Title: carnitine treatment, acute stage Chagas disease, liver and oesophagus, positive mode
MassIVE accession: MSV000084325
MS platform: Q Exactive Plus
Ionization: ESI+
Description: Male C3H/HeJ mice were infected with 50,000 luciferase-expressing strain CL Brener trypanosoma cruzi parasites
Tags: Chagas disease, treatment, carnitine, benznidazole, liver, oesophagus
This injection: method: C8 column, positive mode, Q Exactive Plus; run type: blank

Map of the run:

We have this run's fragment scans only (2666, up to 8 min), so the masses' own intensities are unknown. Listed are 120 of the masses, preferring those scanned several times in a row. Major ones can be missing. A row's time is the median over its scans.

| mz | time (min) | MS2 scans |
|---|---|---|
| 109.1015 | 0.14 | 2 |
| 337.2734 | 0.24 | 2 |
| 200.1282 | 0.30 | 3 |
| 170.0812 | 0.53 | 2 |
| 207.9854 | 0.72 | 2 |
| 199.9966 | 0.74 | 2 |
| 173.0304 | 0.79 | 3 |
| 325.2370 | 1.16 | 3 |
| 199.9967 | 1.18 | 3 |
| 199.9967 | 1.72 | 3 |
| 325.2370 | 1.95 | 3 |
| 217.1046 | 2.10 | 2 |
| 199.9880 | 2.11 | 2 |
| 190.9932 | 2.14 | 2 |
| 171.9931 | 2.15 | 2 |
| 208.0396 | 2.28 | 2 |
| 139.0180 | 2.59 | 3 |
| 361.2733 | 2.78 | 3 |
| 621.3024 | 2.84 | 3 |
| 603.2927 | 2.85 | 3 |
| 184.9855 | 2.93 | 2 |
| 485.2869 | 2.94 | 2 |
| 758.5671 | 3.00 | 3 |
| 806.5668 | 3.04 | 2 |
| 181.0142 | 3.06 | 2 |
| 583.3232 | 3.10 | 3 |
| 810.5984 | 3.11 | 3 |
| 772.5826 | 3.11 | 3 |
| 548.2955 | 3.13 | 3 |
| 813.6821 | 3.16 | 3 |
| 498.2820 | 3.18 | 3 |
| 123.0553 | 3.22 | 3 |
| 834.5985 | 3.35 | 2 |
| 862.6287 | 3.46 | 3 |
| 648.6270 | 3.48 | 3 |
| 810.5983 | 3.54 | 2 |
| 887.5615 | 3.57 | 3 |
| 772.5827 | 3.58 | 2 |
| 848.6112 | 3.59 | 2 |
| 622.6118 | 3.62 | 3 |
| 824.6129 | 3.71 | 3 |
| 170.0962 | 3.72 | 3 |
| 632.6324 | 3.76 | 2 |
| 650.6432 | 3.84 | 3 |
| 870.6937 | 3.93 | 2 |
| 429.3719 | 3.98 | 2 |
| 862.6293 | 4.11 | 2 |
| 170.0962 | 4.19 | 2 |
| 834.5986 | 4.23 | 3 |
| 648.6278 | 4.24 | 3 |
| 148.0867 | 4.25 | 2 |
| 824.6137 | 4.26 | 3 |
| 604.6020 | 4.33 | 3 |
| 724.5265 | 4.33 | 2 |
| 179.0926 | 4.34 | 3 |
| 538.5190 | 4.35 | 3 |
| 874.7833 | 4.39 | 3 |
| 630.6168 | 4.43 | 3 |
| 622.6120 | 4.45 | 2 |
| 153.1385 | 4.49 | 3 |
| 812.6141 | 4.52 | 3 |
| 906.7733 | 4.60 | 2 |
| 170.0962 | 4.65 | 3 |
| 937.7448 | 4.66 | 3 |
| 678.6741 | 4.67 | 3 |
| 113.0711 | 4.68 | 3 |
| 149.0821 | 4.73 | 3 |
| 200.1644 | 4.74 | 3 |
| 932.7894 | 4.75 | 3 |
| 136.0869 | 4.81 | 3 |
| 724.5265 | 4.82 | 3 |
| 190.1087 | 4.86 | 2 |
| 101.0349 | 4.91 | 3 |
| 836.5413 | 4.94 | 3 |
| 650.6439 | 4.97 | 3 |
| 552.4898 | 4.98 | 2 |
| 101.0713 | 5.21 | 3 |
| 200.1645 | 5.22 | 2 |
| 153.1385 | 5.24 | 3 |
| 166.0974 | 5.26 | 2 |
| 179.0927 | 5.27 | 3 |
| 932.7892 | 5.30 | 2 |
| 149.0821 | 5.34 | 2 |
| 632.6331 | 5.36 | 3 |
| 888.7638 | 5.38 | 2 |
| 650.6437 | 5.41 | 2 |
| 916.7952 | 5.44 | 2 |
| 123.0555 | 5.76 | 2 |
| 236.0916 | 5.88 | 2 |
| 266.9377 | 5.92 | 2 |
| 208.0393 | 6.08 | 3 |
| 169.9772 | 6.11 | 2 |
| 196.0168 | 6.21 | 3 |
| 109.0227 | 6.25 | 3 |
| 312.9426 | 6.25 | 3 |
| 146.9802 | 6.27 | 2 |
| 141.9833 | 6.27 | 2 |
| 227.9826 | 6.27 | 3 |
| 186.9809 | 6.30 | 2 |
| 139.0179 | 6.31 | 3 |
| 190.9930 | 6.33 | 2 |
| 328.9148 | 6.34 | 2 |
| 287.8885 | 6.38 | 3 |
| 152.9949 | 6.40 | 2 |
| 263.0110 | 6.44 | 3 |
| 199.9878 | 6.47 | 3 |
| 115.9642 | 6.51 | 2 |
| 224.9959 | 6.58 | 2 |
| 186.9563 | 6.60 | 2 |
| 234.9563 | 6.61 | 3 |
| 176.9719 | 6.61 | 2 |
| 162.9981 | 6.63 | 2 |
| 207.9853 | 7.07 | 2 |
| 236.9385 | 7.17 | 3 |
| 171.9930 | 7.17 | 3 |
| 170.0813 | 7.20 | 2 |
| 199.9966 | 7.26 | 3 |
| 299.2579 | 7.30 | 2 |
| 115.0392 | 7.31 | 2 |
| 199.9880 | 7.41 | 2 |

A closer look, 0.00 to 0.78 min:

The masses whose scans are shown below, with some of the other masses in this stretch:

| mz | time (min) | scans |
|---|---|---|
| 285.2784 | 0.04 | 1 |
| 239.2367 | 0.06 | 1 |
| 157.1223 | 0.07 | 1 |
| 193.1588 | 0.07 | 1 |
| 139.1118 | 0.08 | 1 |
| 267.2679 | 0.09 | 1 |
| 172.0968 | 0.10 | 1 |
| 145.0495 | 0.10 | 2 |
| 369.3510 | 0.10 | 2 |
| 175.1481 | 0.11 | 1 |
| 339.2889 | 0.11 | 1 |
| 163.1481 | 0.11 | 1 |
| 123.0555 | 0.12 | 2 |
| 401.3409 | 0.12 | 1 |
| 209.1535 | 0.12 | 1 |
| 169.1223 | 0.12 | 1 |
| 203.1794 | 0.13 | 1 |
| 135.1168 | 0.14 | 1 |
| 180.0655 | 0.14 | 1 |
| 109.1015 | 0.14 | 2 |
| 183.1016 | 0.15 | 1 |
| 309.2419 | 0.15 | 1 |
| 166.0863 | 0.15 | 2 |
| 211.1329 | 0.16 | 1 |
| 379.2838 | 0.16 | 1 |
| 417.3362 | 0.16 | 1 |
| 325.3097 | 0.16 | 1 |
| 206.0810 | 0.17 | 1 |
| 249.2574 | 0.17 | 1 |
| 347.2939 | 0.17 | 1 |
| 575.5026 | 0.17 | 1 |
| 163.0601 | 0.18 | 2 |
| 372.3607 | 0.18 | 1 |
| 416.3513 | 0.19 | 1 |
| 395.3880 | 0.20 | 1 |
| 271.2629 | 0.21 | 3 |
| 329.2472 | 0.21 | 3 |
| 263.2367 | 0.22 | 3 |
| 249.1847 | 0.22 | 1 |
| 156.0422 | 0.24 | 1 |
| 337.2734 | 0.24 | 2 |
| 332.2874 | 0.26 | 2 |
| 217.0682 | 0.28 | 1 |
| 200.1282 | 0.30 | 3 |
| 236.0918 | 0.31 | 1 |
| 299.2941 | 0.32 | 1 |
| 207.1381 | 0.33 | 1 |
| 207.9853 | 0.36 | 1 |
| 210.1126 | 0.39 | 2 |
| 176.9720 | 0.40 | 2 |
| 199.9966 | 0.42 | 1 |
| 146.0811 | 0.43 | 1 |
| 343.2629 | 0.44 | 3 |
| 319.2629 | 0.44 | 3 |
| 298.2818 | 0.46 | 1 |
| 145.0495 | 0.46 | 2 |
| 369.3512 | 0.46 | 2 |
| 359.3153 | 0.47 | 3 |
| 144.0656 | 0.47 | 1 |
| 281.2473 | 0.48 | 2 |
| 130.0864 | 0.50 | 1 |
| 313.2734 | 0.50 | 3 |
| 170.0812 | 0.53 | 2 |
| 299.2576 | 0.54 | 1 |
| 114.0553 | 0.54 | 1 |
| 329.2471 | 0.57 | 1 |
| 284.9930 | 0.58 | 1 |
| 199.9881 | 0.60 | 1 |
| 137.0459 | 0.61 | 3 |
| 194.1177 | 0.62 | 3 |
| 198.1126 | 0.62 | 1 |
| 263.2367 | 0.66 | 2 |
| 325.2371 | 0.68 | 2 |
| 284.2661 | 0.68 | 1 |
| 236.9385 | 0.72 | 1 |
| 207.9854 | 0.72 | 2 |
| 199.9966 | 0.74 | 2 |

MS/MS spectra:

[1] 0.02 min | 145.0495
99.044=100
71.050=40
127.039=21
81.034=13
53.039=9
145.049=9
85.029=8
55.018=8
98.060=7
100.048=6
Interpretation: The ion is C6H9O4+.
Annotated peaks:
53.039 C4H5+ (C2H4O4 lost)
55.018 C3H3O+ (C3H6O3 lost)
71.050 C4H7O+ (C2H2O3 lost)
81.034 C5H5O+ (CH2O2 + H2O lost)
85.029 C4H5O2+ (C2H4O2 lost)
99.044 C5H7O2+ (CH2O2 lost)
127.039 C6H7O3+ (H2O lost)
145.049 C6H9O4+ (precursor)

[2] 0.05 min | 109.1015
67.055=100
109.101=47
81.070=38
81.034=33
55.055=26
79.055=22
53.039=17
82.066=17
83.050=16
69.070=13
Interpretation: The ion is C8H13+. May be an in-source fragment.
Annotated peaks:
53.039 C4H5+ (C4H8 lost)
55.055 C4H7+ (C4H6 lost)
67.055 C5H7+ (C3H6 lost)
69.070 C5H9+ (C3H4 lost)
79.055 C6H7+ (C2H6 lost)
81.070 C6H9+ (C2H4 lost)
109.101 C8H13+ (precursor)

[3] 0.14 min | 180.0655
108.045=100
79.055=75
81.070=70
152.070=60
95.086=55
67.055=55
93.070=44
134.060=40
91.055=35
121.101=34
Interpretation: Best ion formula, uncertain: C9H10NO3+.
Candidates for C9H11NO4 [M+H-H2O]+, with the chance of each:
0.10 dopa, NC(Cc1ccc(O)c(O)c1)C(=O)O
0.90 other
Annotated peaks:
67.055 C5H7+ (C4H3NO3 lost)
79.055 C6H7+ (C3H3NO3 lost)
81.070 C6H9+ (C3HNO3 lost)
91.055 C7H7+ (C2H3NO3 lost)
93.070 C7H9+ (C2HNO3 lost)
108.045 C6H6NO+ (C3H4O2 lost)
134.060 C8H8NO+ (CH2O2 lost)
152.070 C8H10NO2+ (CO lost)

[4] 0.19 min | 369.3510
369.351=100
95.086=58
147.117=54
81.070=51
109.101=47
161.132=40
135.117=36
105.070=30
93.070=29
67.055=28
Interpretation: The ion is C27H45+.
Annotated peaks:
67.055 C5H7+
81.070 C6H9+
93.070 C7H9+
95.086 C7H11+
105.070 C8H9+
109.101 C8H13+
135.117 C10H15+
147.117 C11H15+
161.132 C12H17+
369.351 C27H45+ (precursor)

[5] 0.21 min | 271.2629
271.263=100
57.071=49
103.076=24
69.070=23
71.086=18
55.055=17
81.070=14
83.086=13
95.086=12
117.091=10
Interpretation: C17H35O2+; most likely C17H34O2 as [M+H]+. No structure assigned. Class: Fatty Acyls.
Candidates for C17H34O2 [M+H]+, with the chance of each:
0.21 Methyl hexadecanoate, CCCCCCCCCCCCCCCC(=O)OC
0.79 other
Annotated peaks:
55.055 C4H7+
57.071 C4H9+
69.070 C5H9+
71.086 C5H11+
81.070 C6H9+
83.086 C6H11+ (C11H24O2 lost)
95.086 C7H11+
103.076 C5H11O2+ (C12H24 lost)
117.091 C6H13O2+ (C11H22 lost)
271.263 C17H35O2+ (precursor)

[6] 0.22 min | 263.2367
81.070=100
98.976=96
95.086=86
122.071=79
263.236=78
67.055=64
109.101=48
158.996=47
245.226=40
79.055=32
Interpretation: The ion is C18H31O+.
Annotated peaks:
67.055 C5H7+ (C13H24O lost)
79.055 C6H7+ (C12H24O lost)
81.070 C6H9+ (C12H22O lost)
95.086 C7H11+ (C11H20O lost)
109.101 C8H13+ (C10H18O lost)
245.226 C18H29+ (H2O lost)
263.236 C18H31O+ (precursor)

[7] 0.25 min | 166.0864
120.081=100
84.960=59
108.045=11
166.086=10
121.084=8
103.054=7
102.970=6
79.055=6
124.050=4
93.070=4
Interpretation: C9H12NO2+; most likely C9H11NO2 as [M+H]+. No structure assigned.
Candidates for C9H11NO2 [M+H]+, with the chance of each:
0.49 Phenylalanine, NC(Cc1ccccc1)C(=O)O
0.51 other
Annotated peaks:
79.055 C6H7+ (C3H5NO2 lost)
93.070 C7H9+ (C2H3NO2 lost)
103.054 C8H7+ (CH5NO2 lost)
108.045 C6H6NO+ (C3H6O lost)
120.081 C8H10N+ (CH2O2 lost)
166.086 C9H12NO2+ (precursor)

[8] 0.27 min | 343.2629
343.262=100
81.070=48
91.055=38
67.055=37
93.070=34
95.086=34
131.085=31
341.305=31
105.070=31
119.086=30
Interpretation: The ion is C23H35O2+. Class: Fatty Acyls.
Annotated peaks:
67.055 C5H7+
81.070 C6H9+
91.055 C7H7+
93.070 C7H9+
95.086 C7H11+
105.070 C8H9+
119.086 C9H11+
131.085 C10H11+
343.262 C23H35O2+ (precursor)

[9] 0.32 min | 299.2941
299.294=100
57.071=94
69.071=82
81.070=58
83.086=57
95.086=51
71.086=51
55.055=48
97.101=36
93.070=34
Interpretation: C19H39O2+; most likely C19H38O2 as [M+H]+. No structure assigned.
Annotated peaks:
55.055 C4H7+
57.071 C4H9+
69.071 C5H9+
71.086 C5H11+
81.070 C6H9+
83.086 C6H11+
93.070 C7H9+
95.086 C7H11+
97.101 C7H13+
299.294 C19H39O2+ (precursor)

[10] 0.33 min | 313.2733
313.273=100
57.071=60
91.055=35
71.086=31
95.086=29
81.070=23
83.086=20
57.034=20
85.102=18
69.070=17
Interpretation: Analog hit: MG 22:0 | [M+H-H2O]+ | delta -84.0939 | -C6H12. Ion formula C19H37O3+. Treat the relationship as a lead only.
Annotated peaks:
57.034 C3H5O+
57.071 C4H9+
69.070 C5H9+
71.086 C5H11+
81.070 C6H9+
83.086 C6H11+
85.102 C6H13+
91.055 C7H7+
95.086 C7H11+
313.273 C19H37O3+ (precursor)

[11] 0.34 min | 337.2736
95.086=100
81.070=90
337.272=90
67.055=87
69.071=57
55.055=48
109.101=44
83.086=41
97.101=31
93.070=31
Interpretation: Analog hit: MG 18:1 | [M+H-H2O]+ | delta -2.0157 | -H2. Ion formula C21H37O3+. Treat the relationship as a lead only.
Annotated peaks:
55.055 C4H7+
67.055 C5H7+
69.071 C5H9+
81.070 C6H9+
83.086 C6H11+
93.070 C7H9+
95.086 C7H11+
97.101 C7H13+
109.101 C8H13+
337.272 C21H37O3+ (precursor)

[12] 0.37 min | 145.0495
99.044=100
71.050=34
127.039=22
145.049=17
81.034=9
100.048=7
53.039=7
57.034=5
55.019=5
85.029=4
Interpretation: The ion is C6H9O4+.
Annotated peaks:
53.039 C4H5+ (C2H4O4 lost)
55.019 C3H3O+ (C3H6O3 lost)
57.034 C3H5O+ (C3H4O3 lost)
71.050 C4H7O+ (C2H2O3 lost)
81.034 C5H5O+ (CH2O2 + H2O lost)
99.044 C5H7O2+ (CH2O2 lost)
127.039 C6H7O3+ (H2O lost)
145.049 C6H9O4+ (precursor)

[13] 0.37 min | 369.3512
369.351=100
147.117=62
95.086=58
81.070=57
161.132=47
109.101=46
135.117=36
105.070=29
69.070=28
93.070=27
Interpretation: The ion is C27H45+.
Annotated peaks:
69.070 C5H9+
81.070 C6H9+
93.070 C7H9+
95.086 C7H11+
105.070 C8H9+
109.101 C8H13+
135.117 C10H15+
147.117 C11H15+
161.132 C12H17+
369.351 C27H45+ (precursor)

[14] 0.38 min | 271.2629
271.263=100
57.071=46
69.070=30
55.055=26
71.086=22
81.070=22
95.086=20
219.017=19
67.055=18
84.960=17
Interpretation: C17H35O2+; most likely C17H34O2 as [M+H]+. No structure assigned.
Annotated peaks:
55.055 C4H7+
57.071 C4H9+
67.055 C5H7+
69.070 C5H9+
71.086 C5H11+
81.070 C6H9+
95.086 C7H11+
271.263 C17H35O2+ (precursor)

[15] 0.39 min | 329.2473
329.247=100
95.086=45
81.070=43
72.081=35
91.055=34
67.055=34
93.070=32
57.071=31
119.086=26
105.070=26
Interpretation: The ion is C22H33O2+.
Annotated peaks:
57.071 C4H9+
67.055 C5H7+
81.070 C6H9+
91.055 C7H7+
93.070 C7H9+
95.086 C7H11+
105.070 C8H9+
119.086 C9H11+
329.247 C22H33O2+ (precursor)

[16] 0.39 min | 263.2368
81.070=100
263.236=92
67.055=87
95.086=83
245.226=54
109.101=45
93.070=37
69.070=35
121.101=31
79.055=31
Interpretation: The ion is C18H31O+.
Annotated peaks:
67.055 C5H7+ (C13H24O lost)
69.070 C5H9+ (C13H22O lost)
79.055 C6H7+ (C12H24O lost)
81.070 C6H9+ (C12H22O lost)
93.070 C7H9+ (C11H22O lost)
95.086 C7H11+ (C11H20O lost)
109.101 C8H13+ (C10H18O lost)
121.101 C9H13+ (C9H18O lost)
263.236 C18H31O+ (precursor)

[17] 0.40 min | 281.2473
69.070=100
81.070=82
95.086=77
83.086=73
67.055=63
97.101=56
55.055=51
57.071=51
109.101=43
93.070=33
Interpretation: The ion is C18H33O2+.
Annotated peaks:
55.055 C4H7+
57.071 C4H9+
67.055 C5H7+
69.070 C5H9+
81.070 C6H9+
83.086 C6H11+ (C12H22O2 lost)
93.070 C7H9+ (C11H24O2 lost)
95.086 C7H11+ (C11H22O2 lost)
97.101 C7H13+ (C11H20O2 lost)
109.101 C8H13+ (C10H20O2 lost)

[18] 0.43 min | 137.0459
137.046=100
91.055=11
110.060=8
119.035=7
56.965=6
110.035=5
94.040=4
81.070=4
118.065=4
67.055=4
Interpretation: C5H5N4O+; most likely C5H4N4O as [M+H]+. No structure assigned.

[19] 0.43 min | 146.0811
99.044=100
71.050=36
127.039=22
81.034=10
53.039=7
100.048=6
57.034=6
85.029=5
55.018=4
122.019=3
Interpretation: The ion is C6H12NO3+.
Annotated peaks:
53.039 C4H5+ (C2H7NO3 lost)
55.018 C3H3O+ (C3H9NO2 lost)
57.034 C3H5O+ (C3H7NO2 lost)
71.050 C4H7O+ (C2H5NO2 lost)
81.034 C5H5O+
85.029 C4H5O2+ (C2H7NO lost)
99.044 C5H7O2+ (CH5NO lost)

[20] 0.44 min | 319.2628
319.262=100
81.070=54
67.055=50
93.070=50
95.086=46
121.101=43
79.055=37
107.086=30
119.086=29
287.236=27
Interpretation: A weak lead: FA 20:3;O methyl ester, C21H36O3, [M+H-H2O]+.
Annotated peaks:
67.055 C5H7+
79.055 C6H7+
81.070 C6H9+
93.070 C7H9+
95.086 C7H11+
107.086 C8H11+
119.086 C9H11+
121.101 C9H13+ (C12H22O2 lost)
319.262 C21H35O2+ (precursor)

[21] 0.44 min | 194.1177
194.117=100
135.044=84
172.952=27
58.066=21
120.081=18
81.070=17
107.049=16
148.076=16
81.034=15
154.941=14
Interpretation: The ion is C11H16NO2+.
Annotated peaks:
58.066 C3H8N+ (C8H8O2 lost)
81.034 C5H5O+ (C6H11NO lost)
81.070 C6H9+ (C5H7NO2 lost)
107.049 C7H7O+ (C4H9NO lost)
120.081 C8H10N+ (C3H6O2 lost)
135.044 C8H7O2+ (C3H9N lost)
148.076 C9H10NO+ (C2H6O lost)
194.117 C11H16NO2+ (precursor)

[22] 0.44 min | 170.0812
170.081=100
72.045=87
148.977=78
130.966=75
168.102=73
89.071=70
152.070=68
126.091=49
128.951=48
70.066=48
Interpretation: Best ion formula, uncertain: C8H12NO3+. This scan alone may not settle the call.
Annotated peaks:
70.066 C4H8N+ (C4H4O3 lost)
72.045 C3H6NO+ (C5H6O2 lost)
126.091 C7H12NO+ (CO2 lost)
152.070 C8H10NO2+ (H2O lost)
170.081 C8H12NO3+ (precursor)

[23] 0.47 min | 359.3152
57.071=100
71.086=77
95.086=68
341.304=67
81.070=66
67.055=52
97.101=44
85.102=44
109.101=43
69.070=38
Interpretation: C21H43O4+; most likely C21H42O4 as [M+H]+. No structure assigned. Class: Glycerolipids.
Annotated peaks:
57.071 C4H9+
67.055 C5H7+
69.070 C5H9+
71.086 C5H11+
81.070 C6H9+
85.102 C6H13+
95.086 C7H11+
97.101 C7H13+
109.101 C8H13+

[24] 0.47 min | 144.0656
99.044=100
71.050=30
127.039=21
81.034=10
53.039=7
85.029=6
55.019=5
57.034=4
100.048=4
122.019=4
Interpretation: The ion is C6H10NO3+.
Annotated peaks:
53.039 C4H5+ (C2H5NO3 lost)
55.019 C3H3O+ (C3H7NO2 lost)
57.034 C3H5O+ (C3H5NO2 lost)
71.050 C4H7O+ (C2H3NO2 lost)
81.034 C5H5O+ (CH5NO2 lost)
85.029 C4H5O2+ (C2H5NO lost)
99.044 C5H7O2+ (CH3NO lost)
127.039 C6H7O3+ (NH3 lost)

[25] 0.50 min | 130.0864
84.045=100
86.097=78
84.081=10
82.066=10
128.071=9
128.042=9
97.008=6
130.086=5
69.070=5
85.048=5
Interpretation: The ion is C6H12NO2+.
Annotated peaks:
69.070 C5H9+ (CH3NO2 lost)
82.066 C5H8N+ (CH4O2 lost)
84.045 C4H6NO+ (C2H6O lost)
84.081 C5H10N+ (CH2O2 lost)
86.097 C5H12N+ (CO2 lost)
130.086 C6H12NO2+ (precursor)

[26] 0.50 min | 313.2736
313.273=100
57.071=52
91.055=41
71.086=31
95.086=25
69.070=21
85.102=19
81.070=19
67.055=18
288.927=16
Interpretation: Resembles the [M+H-H2O]+ spectrum of MG 12:0 (m/z 257.2111); the precursor differs by +C4H8. Ion formula C19H37O3+. The formula is firmer than the structure.
Annotated peaks:
57.071 C4H9+
67.055 C5H7+
69.070 C5H9+
71.086 C5H11+
81.070 C6H9+
85.102 C6H13+
91.055 C7H7+
95.086 C7H11+
313.273 C19H37O3+ (precursor)

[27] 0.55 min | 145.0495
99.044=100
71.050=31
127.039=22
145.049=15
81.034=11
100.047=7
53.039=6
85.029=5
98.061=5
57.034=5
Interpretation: The ion is C6H9O4+.
Annotated peaks:
53.039 C4H5+ (C2H4O4 lost)
57.034 C3H5O+ (C3H4O3 lost)
71.050 C4H7O+ (C2H2O3 lost)
81.034 C5H5O+ (CH2O2 + H2O lost)
85.029 C4H5O2+ (C2H4O2 lost)
99.044 C5H7O2+ (CH2O2 lost)
127.039 C6H7O3+ (H2O lost)
145.049 C6H9O4+ (precursor)

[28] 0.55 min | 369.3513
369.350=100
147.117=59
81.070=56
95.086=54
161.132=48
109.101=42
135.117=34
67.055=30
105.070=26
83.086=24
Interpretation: The ion is C27H45+. Class: Steroids and steroid derivatives.
Annotated peaks:
67.055 C5H7+
81.070 C6H9+
83.086 C6H11+
95.086 C7H11+
105.070 C8H9+
109.101 C8H13+
135.117 C10H15+
147.117 C11H15+
161.132 C12H17+
369.350 C27H45+ (precursor)

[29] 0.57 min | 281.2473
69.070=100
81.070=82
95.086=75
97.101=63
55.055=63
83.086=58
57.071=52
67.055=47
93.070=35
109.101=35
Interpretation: The ion is C18H33O2+.
Annotated peaks:
55.055 C4H7+
57.071 C4H9+
67.055 C5H7+
69.070 C5H9+
81.070 C6H9+
83.086 C6H11+ (C12H22O2 lost)
93.070 C7H9+ (C11H24O2 lost)
95.086 C7H11+ (C11H22O2 lost)
97.101 C7H13+ (C11H20O2 lost)
109.101 C8H13+ (C10H20O2 lost)

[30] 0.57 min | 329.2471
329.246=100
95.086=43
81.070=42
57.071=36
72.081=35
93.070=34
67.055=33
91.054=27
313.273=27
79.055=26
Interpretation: The ion is C22H33O2+.
Annotated peaks:
57.071 C4H9+
67.055 C5H7+
79.055 C6H7+
81.070 C6H9+
91.054 C7H7+
93.070 C7H9+
95.086 C7H11+
329.246 C22H33O2+ (precursor)

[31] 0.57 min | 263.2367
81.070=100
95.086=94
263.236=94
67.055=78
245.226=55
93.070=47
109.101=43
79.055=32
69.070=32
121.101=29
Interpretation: The ion is C18H31O+. Class: Fatty Acyls.
Annotated peaks:
67.055 C5H7+ (C13H24O lost)
69.070 C5H9+ (C13H22O lost)
79.055 C6H7+ (C12H24O lost)
81.070 C6H9+ (C12H22O lost)
93.070 C7H9+ (C11H22O lost)
95.086 C7H11+ (C11H20O lost)
109.101 C8H13+ (C10H18O lost)
121.101 C9H13+ (C9H18O lost)
263.236 C18H31O+ (precursor)

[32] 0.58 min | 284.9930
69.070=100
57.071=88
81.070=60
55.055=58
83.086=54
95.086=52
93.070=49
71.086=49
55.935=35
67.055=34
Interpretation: Fragments with one fitting formula: 83.086 C6H11+, 81.070 C6H9+, 71.086 C5H11+, 69.070 C5H9+, 67.055 C5H7+, 57.071 C4H9+, 55.055 C4H7+.

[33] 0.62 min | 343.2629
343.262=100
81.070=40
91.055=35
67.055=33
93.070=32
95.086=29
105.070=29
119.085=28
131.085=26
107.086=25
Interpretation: The ion is C23H35O2+.
Annotated peaks:
67.055 C5H7+
81.070 C6H9+
91.055 C7H7+
93.070 C7H9+
95.086 C7H11+
105.070 C8H9+
107.086 C8H11+
119.085 C9H11+
131.085 C10H11+
343.262 C23H35O2+ (precursor)

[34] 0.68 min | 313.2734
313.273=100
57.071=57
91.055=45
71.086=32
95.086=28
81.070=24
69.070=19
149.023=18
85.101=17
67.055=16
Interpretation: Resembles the [M+H-H2O]+ spectrum of MG 22:0 (m/z 397.3676); the precursor differs by -C6H12. That gives C19H37O3+. The scaffold is a hypothesis.
Annotated peaks:
57.071 C4H9+
67.055 C5H7+
69.070 C5H9+
71.086 C5H11+
81.070 C6H9+
85.101 C6H13+
91.055 C7H7+
95.086 C7H11+
313.273 C19H37O3+ (precursor)

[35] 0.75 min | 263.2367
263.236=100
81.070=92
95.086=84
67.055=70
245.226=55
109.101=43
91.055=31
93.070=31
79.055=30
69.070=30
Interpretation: The ion is C18H31O+.
Annotated peaks:
67.055 C5H7+ (C13H24O lost)
69.070 C5H9+ (C13H22O lost)
79.055 C6H7+ (C12H24O lost)
81.070 C6H9+ (C12H22O lost)
91.055 C7H7+ (C11H24O lost)
93.070 C7H9+ (C11H22O lost)
95.086 C7H11+ (C11H20O lost)
109.101 C8H13+ (C10H18O lost)
263.236 C18H31O+ (precursor)

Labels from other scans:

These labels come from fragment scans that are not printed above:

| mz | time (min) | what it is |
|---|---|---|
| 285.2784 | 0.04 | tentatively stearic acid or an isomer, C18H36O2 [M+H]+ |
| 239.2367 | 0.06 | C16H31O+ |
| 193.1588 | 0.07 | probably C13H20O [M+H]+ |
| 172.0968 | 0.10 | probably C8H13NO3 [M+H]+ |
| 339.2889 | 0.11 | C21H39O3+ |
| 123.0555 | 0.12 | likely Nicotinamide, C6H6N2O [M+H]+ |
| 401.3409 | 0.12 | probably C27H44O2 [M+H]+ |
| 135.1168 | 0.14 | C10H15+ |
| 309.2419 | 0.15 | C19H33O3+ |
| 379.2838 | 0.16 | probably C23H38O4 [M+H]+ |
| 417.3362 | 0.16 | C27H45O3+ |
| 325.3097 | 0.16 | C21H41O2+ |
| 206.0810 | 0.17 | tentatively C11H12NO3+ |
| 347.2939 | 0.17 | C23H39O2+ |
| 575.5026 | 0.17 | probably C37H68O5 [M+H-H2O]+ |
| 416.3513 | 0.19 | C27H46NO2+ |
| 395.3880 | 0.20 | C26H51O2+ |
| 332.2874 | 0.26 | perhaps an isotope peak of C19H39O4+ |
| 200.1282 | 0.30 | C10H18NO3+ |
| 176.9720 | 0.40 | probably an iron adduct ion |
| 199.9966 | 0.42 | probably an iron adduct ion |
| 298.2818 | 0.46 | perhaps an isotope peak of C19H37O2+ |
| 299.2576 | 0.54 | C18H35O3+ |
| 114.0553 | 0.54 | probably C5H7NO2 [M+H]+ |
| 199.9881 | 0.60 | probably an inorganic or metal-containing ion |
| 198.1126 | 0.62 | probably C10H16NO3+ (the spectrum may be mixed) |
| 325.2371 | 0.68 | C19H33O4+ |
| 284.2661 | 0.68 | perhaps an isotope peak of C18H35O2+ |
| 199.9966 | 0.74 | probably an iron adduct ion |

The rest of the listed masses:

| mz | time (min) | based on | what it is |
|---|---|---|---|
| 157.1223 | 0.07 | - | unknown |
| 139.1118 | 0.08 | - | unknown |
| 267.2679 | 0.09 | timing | probably [M+H-H2O]+ of the molecule that gives 285.2784 (tentatively stearic acid or an isomer) |
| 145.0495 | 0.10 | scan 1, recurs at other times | C6H9O4+ (perhaps background, or a peak's tail) |
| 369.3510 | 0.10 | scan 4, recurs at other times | C27H45+ (perhaps background, or a peak's tail) |
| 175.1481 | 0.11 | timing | probably [M+H-H2O]+ of the molecule that gives 193.1588 (C13H20O) |
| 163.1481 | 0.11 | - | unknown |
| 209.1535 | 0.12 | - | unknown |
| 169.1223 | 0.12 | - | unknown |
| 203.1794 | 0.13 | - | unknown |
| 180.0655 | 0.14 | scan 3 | tentatively C9H10NO3+ |
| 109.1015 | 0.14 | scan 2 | C8H13+ |
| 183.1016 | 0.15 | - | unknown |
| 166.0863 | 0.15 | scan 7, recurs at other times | probably C9H11NO2 [M+H]+ (perhaps background, or a peak's tail) |
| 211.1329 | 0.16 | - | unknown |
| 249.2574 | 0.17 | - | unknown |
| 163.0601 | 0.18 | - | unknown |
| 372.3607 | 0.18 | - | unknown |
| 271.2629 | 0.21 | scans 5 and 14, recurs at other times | probably C17H34O2 [M+H]+ (perhaps background, or a peak's tail) |
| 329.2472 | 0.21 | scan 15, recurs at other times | C22H33O2+ (perhaps background, or a peak's tail) |
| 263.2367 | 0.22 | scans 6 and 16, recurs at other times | C18H31O+ (perhaps background, or a peak's tail) |
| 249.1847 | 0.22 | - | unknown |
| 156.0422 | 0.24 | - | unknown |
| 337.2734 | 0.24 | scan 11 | C21H37O3+ |
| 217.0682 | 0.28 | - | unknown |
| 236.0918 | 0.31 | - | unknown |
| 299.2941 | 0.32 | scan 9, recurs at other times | probably C19H38O2 [M+H]+ (perhaps background, or a peak's tail) |
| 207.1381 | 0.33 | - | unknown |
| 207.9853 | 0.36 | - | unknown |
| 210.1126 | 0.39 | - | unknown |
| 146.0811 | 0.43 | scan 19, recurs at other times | C6H12NO3+ (perhaps background, or a peak's tail) |
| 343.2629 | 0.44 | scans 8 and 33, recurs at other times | C23H35O2+ (perhaps background, or a peak's tail) |
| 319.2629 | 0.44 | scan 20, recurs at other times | tentatively FA 20:3;O methyl ester, C21H36O3 [M+H-H2O]+ (perhaps background, or a peak's tail) |
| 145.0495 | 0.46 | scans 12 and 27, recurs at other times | C6H9O4+ (perhaps background, or a peak's tail) |
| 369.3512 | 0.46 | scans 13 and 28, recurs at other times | C27H45+ (perhaps background, or a peak's tail) |
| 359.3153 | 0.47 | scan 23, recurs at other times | probably C21H42O4 [M+H]+ (perhaps background, or a peak's tail) |
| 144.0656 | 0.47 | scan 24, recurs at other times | C6H10NO3+ (perhaps background, or a peak's tail) |
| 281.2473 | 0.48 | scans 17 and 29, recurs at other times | C18H33O2+ (perhaps background, or a peak's tail) |
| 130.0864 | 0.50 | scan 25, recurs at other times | C6H12NO2+ (perhaps background, or a peak's tail) |
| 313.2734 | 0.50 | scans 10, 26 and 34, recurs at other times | C19H37O3+ (perhaps background, or a peak's tail) |
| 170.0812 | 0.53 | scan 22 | tentatively C8H12NO3+ |
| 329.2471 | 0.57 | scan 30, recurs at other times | C22H33O2+ (perhaps background, or a peak's tail) |
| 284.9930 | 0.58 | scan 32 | unknown |
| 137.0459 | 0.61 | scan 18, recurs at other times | probably C5H4N4O [M+H]+ (perhaps background, or a peak's tail) |
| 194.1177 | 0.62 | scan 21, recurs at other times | C11H16NO2+ (perhaps background, or a peak's tail) |
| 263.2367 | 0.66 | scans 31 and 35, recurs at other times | C18H31O+ (perhaps background, or a peak's tail) |
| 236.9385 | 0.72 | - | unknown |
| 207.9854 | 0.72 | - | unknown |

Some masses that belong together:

- At 0.04 min, 2 masses probably come from one molecule, tentatively stearic acid or an isomer (C18H36O2): 285.2784 [M+H]+ and 267.2679 [M+H-H2O]+.
- At 0.07 min, 2 masses probably come from one molecule, C13H20O: 193.1588 [M+H]+ and 175.1481 [M+H-H2O]+.